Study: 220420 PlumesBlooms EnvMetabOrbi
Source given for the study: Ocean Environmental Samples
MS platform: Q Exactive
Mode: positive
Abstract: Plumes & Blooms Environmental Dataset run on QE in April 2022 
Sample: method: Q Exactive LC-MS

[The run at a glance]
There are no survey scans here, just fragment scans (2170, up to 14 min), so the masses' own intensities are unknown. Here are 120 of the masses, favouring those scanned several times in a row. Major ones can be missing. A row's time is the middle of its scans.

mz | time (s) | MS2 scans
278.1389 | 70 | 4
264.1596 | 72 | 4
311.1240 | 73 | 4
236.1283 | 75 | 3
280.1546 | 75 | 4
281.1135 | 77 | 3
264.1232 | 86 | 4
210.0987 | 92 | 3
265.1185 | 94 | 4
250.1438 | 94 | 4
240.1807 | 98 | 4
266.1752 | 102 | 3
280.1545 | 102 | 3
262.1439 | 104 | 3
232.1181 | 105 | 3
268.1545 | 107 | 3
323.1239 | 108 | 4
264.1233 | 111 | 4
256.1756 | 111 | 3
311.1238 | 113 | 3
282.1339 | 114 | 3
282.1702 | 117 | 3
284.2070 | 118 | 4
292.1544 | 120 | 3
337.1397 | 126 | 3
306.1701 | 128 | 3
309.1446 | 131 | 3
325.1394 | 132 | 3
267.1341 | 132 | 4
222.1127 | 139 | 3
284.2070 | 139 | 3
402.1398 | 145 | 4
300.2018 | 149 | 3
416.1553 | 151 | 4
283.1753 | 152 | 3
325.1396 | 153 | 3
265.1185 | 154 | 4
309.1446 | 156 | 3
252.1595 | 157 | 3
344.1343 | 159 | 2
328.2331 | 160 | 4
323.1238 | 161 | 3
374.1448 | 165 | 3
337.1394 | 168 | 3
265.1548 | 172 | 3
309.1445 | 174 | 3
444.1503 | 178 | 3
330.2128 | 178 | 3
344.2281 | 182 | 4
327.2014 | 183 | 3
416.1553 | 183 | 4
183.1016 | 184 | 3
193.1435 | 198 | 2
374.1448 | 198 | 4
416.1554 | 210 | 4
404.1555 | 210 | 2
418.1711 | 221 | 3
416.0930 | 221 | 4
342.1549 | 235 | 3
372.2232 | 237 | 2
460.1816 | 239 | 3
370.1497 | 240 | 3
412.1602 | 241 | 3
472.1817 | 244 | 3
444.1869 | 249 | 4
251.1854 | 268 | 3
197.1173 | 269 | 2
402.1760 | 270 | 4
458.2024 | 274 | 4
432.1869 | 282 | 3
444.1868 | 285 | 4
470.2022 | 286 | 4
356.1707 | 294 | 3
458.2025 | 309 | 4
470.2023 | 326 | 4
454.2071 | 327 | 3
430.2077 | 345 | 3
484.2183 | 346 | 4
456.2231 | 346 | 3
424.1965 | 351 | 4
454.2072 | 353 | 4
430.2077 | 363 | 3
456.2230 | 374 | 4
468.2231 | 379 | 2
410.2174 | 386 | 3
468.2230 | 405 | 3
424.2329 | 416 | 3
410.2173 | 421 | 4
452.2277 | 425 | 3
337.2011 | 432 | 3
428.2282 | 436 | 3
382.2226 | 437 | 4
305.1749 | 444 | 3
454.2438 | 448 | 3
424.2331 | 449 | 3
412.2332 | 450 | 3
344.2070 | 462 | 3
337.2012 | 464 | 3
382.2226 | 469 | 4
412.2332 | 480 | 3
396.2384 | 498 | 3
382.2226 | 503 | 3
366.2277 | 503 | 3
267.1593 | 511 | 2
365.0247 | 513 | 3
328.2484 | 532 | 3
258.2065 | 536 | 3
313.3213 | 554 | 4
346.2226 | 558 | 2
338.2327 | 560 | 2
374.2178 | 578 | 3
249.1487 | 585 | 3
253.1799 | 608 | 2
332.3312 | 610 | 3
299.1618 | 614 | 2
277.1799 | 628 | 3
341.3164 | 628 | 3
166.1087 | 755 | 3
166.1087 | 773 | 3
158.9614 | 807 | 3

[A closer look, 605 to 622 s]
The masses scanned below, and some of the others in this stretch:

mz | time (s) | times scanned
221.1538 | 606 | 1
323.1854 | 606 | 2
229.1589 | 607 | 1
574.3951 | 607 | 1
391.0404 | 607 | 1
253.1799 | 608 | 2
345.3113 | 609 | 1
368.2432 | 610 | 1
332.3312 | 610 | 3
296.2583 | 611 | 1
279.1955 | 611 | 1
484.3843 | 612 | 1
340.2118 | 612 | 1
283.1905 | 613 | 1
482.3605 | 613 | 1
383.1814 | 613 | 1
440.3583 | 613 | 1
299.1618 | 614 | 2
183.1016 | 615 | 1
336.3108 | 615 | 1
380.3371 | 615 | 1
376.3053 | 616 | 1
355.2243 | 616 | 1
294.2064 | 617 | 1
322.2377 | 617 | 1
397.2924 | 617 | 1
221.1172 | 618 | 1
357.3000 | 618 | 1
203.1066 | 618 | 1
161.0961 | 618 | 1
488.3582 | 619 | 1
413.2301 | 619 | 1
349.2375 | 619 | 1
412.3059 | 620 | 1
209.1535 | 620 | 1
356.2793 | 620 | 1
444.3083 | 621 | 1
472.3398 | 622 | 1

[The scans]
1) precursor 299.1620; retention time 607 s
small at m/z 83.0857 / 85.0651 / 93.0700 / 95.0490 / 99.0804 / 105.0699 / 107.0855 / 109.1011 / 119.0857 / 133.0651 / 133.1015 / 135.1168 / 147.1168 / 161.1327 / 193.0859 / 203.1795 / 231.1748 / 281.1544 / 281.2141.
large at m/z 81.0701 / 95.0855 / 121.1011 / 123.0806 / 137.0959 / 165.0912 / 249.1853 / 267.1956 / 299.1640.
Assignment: Tentative composition C19H23O3+.

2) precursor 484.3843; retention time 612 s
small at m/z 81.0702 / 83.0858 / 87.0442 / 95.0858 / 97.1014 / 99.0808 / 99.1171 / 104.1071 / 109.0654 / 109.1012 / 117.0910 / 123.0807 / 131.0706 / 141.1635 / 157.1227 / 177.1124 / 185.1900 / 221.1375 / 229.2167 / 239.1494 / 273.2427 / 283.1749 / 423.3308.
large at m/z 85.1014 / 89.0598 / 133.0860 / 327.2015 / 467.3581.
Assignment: Tentatively CCCCCCCCCCOCCOCCOCCOCCOCCOCCOCCO or a related isomer (C24H50O8, [M+NH4]+). Class: Organooxygen compounds.
Peak formulas, by exact mass: 467.3581 C24H51O8+ (loss of NH3); 327.2015 C14H31O8+; 229.2167 C14H29O2+; 177.1124 C8H17O4+; 133.0860 C6H13O3+; 89.0598 C4H9O2+; 85.1014 C6H13+

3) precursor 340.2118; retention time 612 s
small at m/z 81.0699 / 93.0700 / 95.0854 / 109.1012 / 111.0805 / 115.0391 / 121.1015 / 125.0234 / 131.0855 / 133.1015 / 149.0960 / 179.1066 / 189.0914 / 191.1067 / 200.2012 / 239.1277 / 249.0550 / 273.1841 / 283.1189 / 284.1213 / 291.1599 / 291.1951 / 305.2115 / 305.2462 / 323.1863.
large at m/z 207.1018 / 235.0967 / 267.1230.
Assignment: Tentative composition C18H30NO5+.
Peak formulas, by exact mass: 267.1230 C14H19O5+ (loss of C4H11N); 207.1018 C12H15O3+; 115.0391 C5H7O3+

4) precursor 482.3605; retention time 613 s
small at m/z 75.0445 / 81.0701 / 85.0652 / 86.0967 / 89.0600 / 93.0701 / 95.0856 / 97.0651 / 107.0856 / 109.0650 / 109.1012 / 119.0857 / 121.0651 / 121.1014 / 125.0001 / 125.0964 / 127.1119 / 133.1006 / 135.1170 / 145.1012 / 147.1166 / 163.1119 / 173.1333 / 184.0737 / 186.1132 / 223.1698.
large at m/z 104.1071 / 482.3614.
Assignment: Likely the lipid LPC O-16:0 (C24H52NO6P, [M+H]+).
Peak formulas, by exact mass: 482.3614 precursor; 184.0737 C5H15NO4P+; 127.1119 C8H15O+; 125.0001 C2H6O4P+; 109.1012 C8H13+; 107.0856 C8H11+; 104.1071 C5H14NO+; 95.0856 C7H11+; 86.0967 C5H12N+; 81.0701 C6H9+

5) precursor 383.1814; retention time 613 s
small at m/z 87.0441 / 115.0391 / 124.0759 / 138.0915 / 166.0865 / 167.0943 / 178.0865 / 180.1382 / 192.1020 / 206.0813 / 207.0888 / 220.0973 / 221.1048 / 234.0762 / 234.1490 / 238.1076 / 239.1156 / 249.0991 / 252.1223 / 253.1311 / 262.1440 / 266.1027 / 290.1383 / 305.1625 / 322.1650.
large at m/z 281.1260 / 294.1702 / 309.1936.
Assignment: Candidate ion formulas, none certain: C18H27N2O7+ 0.76. Assuming C18H27N2O7+: assigned ions: 294.1702 C16H24NO4+, 266.1027 C13H16NO5+, 262.1440 C15H20NO3+, 238.1076 C12H16NO4+, 206.0813 C11H12NO3+, 166.0865 C9H12NO2+, 115.0391 C5H7O3+.

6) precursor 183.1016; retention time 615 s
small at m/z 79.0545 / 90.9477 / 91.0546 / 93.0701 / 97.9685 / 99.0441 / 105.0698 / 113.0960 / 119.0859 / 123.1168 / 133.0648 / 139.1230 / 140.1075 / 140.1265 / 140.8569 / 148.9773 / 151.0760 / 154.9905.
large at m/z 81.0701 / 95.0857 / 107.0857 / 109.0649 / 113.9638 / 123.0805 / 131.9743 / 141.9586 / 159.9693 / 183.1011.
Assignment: Composition C10H15O3+; not identified further. May be an in-source fragment. Much of the strong signal is not assigned to this ion.

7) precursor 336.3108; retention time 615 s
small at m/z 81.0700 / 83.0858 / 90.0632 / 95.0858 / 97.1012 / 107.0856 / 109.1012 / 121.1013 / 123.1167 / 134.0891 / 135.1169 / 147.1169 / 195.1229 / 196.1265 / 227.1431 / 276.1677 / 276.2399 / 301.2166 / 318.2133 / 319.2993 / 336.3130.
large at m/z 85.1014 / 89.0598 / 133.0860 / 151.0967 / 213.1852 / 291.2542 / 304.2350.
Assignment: Likely Triethylene Glycol Monododecyl Ether, CCCCCCCCCCCCOCCOCCOCCO or a close isomer (C18H38O4, [M+NH4]+).
Peak formulas, by exact mass: 336.3130 precursor; 291.2542 C16H35O4+ (loss of C2H7N); 151.0967 C6H15O4+; 147.1169 C11H15+; 135.1169 C10H15+; 123.1167 C9H15+; 121.1013 C9H13+; 109.1012 C8H13+; 107.0856 C8H11+; 97.1012 C7H13+; 95.0858 C7H11+; 85.1014 C6H13+; 83.0858 C6H11+; 81.0700 C6H9+
Structure candidates for C18H38O4 [M+NH4]+, most likely first: Triethylene Glycol Monododecyl Ether, CCCCCCCCCCCCOCCOCCOCCO, p=43%; not listed, p=57%

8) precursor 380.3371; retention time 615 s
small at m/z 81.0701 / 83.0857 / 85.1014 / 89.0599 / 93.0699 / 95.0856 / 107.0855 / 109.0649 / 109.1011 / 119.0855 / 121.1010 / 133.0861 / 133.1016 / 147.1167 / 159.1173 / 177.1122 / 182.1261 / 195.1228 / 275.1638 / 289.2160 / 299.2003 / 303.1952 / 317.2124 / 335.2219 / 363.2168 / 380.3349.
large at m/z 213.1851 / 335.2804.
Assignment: Composition C20H46NO5+; not identified further. Much of the strong signal is not assigned to this ion.

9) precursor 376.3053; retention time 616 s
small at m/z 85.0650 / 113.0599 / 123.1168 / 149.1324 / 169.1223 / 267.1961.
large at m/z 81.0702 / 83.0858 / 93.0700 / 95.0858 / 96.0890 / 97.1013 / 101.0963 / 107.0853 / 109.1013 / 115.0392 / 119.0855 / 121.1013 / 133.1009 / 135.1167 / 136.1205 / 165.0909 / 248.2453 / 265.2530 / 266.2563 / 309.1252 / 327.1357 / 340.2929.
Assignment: Tentative composition C20H42NO5+. This ion alone may not settle the call.
Peak formulas, by exact mass: 265.2530 C18H33O+; 169.1223 C10H17O2+; 165.0909 C10H13O2+; 149.1324 C11H17+; 135.1167 C10H15+; 133.1009 C10H13+; 123.1168 C9H15+; 121.1013 C9H13+; 119.0855 C9H11+; 115.0392 C5H7O3+; 113.0599 C6H9O2+; 109.1013 C8H13+; 107.0853 C8H11+; 101.0963 C6H13O+; 97.1013 C7H13+; 95.0858 C7H11+; 93.0700 C7H9+; 85.0650 C5H9O+; 83.0858 C6H11+; 81.0702 C6H9+

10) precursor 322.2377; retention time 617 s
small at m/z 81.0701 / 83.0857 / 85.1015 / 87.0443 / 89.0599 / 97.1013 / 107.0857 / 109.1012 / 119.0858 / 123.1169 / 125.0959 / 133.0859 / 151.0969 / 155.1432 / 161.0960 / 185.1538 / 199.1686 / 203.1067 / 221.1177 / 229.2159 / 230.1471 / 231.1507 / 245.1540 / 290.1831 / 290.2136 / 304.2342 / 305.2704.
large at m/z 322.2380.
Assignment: Tentative composition C19H32NO3+.
Peak formulas, by exact mass: 322.2380 precursor; 245.1540 C16H21O2+; 229.2159 C14H29O2+ (loss of C5H3NO); 221.1177 C13H17O3+; 199.1686 C12H23O2+; 185.1538 C11H21O2+; 161.0960 C11H13O+; 155.1432 C10H19O+; 125.0959 C8H13O+; 123.1169 C9H15+; 119.0858 C9H11+; 109.1012 C8H13+; 107.0857 C8H11+; 97.1013 C7H13+; 87.0443 C4H7O2+; 85.1015 C6H13+; 83.0857 C6H11+; 81.0701 C6H9+

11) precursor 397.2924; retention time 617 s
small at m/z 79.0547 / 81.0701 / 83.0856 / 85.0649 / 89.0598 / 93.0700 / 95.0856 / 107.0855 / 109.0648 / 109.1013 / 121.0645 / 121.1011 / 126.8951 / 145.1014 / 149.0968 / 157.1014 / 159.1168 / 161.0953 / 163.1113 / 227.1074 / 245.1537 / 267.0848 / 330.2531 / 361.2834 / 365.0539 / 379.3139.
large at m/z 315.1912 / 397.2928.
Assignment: By mass alone: 159.1168 C12H15+, 157.1014 C12H13+, 145.1014 C11H13+, 121.1011 C9H13+, 121.0645 C8H9O+, 109.1013 C8H13+, 109.0648 C7H9O+, 107.0855 C8H11+, 95.0856 C7H11+, 93.0700 C7H9+, 89.0598 C4H9O2+, 85.0649 C5H9O+, 83.0856 C6H11+, 81.0701 C6H9+, 79.0547 C6H7+.

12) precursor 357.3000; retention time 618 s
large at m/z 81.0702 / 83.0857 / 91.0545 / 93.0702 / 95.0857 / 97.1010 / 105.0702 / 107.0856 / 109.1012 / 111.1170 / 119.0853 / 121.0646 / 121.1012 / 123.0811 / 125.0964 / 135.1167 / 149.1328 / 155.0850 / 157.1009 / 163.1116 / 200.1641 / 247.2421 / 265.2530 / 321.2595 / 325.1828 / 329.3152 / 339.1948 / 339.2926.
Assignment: Likely the lipid MG 18:1 (C21H40O4, [M+H]+).
Peak formulas, by exact mass: 265.2530 C18H33O+ (loss of C3H8O3); 247.2421 C18H31+; 163.1116 C11H15O+; 157.1009 C12H13+; 149.1328 C11H17+; 135.1167 C10H15+; 125.0964 C8H13O+; 123.0811 C8H11O+; 121.1012 C9H13+; 121.0646 C8H9O+; 119.0853 C9H11+; 111.1170 C8H15+; 109.1012 C8H13+; 107.0856 C8H11+; 105.0702 C8H9+; 97.1010 C7H13+; 95.0857 C7H11+; 93.0702 C7H9+; 91.0545 C7H7+; 83.0857 C6H11+; 81.0702 C6H9+

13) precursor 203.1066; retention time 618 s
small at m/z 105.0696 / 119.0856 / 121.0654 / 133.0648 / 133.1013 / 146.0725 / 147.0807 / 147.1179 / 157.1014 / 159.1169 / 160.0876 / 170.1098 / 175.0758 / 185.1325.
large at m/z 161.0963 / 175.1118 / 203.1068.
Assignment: Composition C13H15O2+; not identified further.
Peak formulas, by exact mass: 203.1068 precursor; 175.1118 C12H15O+ (loss of CO); 161.0963 C11H13O+ (loss of C2H2O); 133.1013 C10H13+ (loss of C3H2O2)

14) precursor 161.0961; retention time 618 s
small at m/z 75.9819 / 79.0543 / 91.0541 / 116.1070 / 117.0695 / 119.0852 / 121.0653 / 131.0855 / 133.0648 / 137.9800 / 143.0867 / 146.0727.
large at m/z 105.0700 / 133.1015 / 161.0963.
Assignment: Composition C11H13O+; not identified further.
Peak formulas, by exact mass: 161.0963 precursor; 146.0727 C10H10O+•; 143.0867 C11H11+ (loss of H2O); 133.1015 C10H13+ (loss of CO); 133.0648 C9H9O+ (loss of C2H4); 131.0855 C10H11+ (loss of CH2O); 121.0653 C8H9O+ (loss of C3H4); 119.0852 C9H11+ (loss of C2H2O); 117.0695 C9H9+ (loss of C2H4O); 105.0700 C8H9+ (loss of C3H4O); 91.0541 C7H7+ (loss of C4H6O); 79.0543 C6H7+ (loss of C5H6O)

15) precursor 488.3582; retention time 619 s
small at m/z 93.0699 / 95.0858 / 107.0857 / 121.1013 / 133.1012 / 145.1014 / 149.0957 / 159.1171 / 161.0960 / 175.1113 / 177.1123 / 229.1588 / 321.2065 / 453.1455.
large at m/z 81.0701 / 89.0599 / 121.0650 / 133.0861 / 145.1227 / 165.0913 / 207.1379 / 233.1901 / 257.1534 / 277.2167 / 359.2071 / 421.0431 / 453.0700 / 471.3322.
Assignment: [M+NH4]+ of C26H46O7, probably CC(C)(C)CC(C)(C)c1ccc(OCCOCCOCCOCCOCCOCCO)cc1. Class: Benzene and substituted derivatives. A better scan would help confirm this.
Peak formulas, by exact mass: 471.3322 C26H47O7+ (loss of NH3); 359.2071 C18H31O7+ (*c1ccc(OCCOCCOCCOCCOCCOCCO)cc1); 257.1534 C17H21O2+; 233.1901 C16H25O+ (*CCOc1ccc(C(C)(C)CC(C)(C)C)cc1); 229.1588 C16H21O+; 207.1379 C13H19O2+; 175.1113 C12H15O+; 165.0913 C10H13O2+; 161.0960 C11H13O+; 159.1171 C12H15+; 149.0957 C10H13O+; 145.1227 C8H17O2+; 145.1014 C11H13+; 133.1012 C10H13+; 121.1013 C9H13+; 121.0650 C8H9O+; 107.0857 C8H11+; 95.0858 C7H11+; 93.0699 C7H9+; 81.0701 C6H9+
Structure candidates for C26H46O7 [M+NH4]+, most likely first: CC(C)(C)CC(C)(C)c1ccc(OCCOCCOCCOCCOCCOCCO)cc1, p=73%; not listed, p=27%

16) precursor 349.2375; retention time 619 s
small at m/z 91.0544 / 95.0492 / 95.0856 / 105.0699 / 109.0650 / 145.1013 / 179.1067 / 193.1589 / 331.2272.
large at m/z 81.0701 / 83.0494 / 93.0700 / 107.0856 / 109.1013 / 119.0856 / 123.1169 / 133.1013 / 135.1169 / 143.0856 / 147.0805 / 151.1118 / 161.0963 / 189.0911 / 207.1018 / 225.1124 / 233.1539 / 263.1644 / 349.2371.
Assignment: Composition C21H33O4+; not identified further.
Peak formulas, by exact mass: 349.2371 precursor; 331.2272 C21H31O3+ (loss of H2O); 263.1644 C16H23O3+ (loss of C5H10O); 233.1539 C15H21O2+; 225.1124 C12H17O4+; 207.1018 C12H15O3+; 193.1589 C13H21O+; 189.0911 C12H13O2+; 179.1067 C11H15O2+; 161.0963 C11H13O+; 151.1118 C10H15O+; 147.0805 C10H11O+; 145.1013 C11H13+; 143.0856 C11H11+; 135.1169 C10H15+; 133.1013 C10H13+; 123.1169 C9H15+; 119.0856 C9H11+; 109.1013 C8H13+; 109.0650 C7H9O+; 107.0856 C8H11+; 105.0699 C8H9+; 95.0856 C7H11+; 95.0492 C6H7O+; 93.0700 C7H9+; 91.0544 C7H7+; 83.0494 C5H7O+; 81.0701 C6H9+

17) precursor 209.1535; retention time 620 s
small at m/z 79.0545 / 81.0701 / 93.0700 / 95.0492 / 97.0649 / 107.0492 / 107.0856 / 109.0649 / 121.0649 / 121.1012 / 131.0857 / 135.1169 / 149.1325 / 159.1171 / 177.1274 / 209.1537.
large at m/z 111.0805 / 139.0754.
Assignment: Composition C13H21O2+; not identified further.
Peak formulas, by exact mass: 209.1537 precursor; 139.0754 C8H11O2+ (loss of C5H10); 121.0649 C8H9O+ (loss of C5H12O); 111.0805 C7H11O+ (loss of C6H10O); 109.0649 C7H9O+; 81.0701 C6H9+; 79.0545 C6H7+

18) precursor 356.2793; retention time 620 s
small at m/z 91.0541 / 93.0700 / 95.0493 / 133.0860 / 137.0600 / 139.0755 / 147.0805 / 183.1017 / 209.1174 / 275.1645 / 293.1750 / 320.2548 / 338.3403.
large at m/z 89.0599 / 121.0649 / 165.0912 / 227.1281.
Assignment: Composition C20H38NO4+; not identified further. Class: Benzene and substituted derivatives.
Peak formulas, by exact mass: 227.1281 C12H19O4+; 165.0912 C10H13O2+; 139.0755 C8H11O2+; 121.0649 C8H9O+; 93.0700 C7H9+

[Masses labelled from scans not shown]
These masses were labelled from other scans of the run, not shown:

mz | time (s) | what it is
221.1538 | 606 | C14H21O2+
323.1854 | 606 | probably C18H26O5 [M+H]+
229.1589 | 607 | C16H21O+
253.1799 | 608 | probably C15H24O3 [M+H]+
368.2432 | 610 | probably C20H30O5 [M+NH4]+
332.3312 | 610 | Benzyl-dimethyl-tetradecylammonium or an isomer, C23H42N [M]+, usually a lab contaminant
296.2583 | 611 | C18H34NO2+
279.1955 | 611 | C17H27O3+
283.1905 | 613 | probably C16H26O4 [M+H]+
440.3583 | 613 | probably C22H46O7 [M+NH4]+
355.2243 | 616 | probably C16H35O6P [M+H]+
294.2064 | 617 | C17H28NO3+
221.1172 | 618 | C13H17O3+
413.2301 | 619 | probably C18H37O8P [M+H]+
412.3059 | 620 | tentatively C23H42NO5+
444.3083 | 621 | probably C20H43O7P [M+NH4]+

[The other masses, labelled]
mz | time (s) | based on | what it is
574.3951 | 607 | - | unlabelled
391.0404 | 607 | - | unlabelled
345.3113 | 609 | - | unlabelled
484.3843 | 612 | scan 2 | tentatively CCCCCCCCCCOCCOCCOCCOCCOCCOCCOCCO or an isomer, C24H50O8 [M+NH4]+, usually a lab contaminant
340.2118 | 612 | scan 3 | tentatively C18H30NO5+
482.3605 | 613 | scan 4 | likely LPC O-16:0, C24H52NO6P [M+H]+
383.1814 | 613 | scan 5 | unlabelled
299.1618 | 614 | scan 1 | tentatively C19H23O3+
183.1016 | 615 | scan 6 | probably C10H15O3+ (the spectrum may be mixed)
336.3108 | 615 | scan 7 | likely Triethylene Glycol Monododecyl Ether or an isomer, C18H38O4 [M+NH4]+, usually a lab contaminant
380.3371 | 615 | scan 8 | probably C20H46NO5+ (the spectrum may be mixed)
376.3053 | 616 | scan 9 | tentatively C20H42NO5+
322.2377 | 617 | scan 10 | tentatively C19H32NO3+
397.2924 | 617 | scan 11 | unlabelled
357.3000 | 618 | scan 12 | likely MG 18:1, C21H40O4 [M+H]+
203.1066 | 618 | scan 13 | C13H15O2+
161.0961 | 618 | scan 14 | C11H13O+
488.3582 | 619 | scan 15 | likely CC(C)(C)CC(C)(C)c1ccc(OCCOCCOCCOCCOCCOCCO)cc1, C26H46O7 [M+NH4]+, usually a lab contaminant
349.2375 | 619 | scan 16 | C21H33O4+
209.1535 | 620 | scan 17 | C13H21O2+
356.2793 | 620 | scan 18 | C20H38NO4+
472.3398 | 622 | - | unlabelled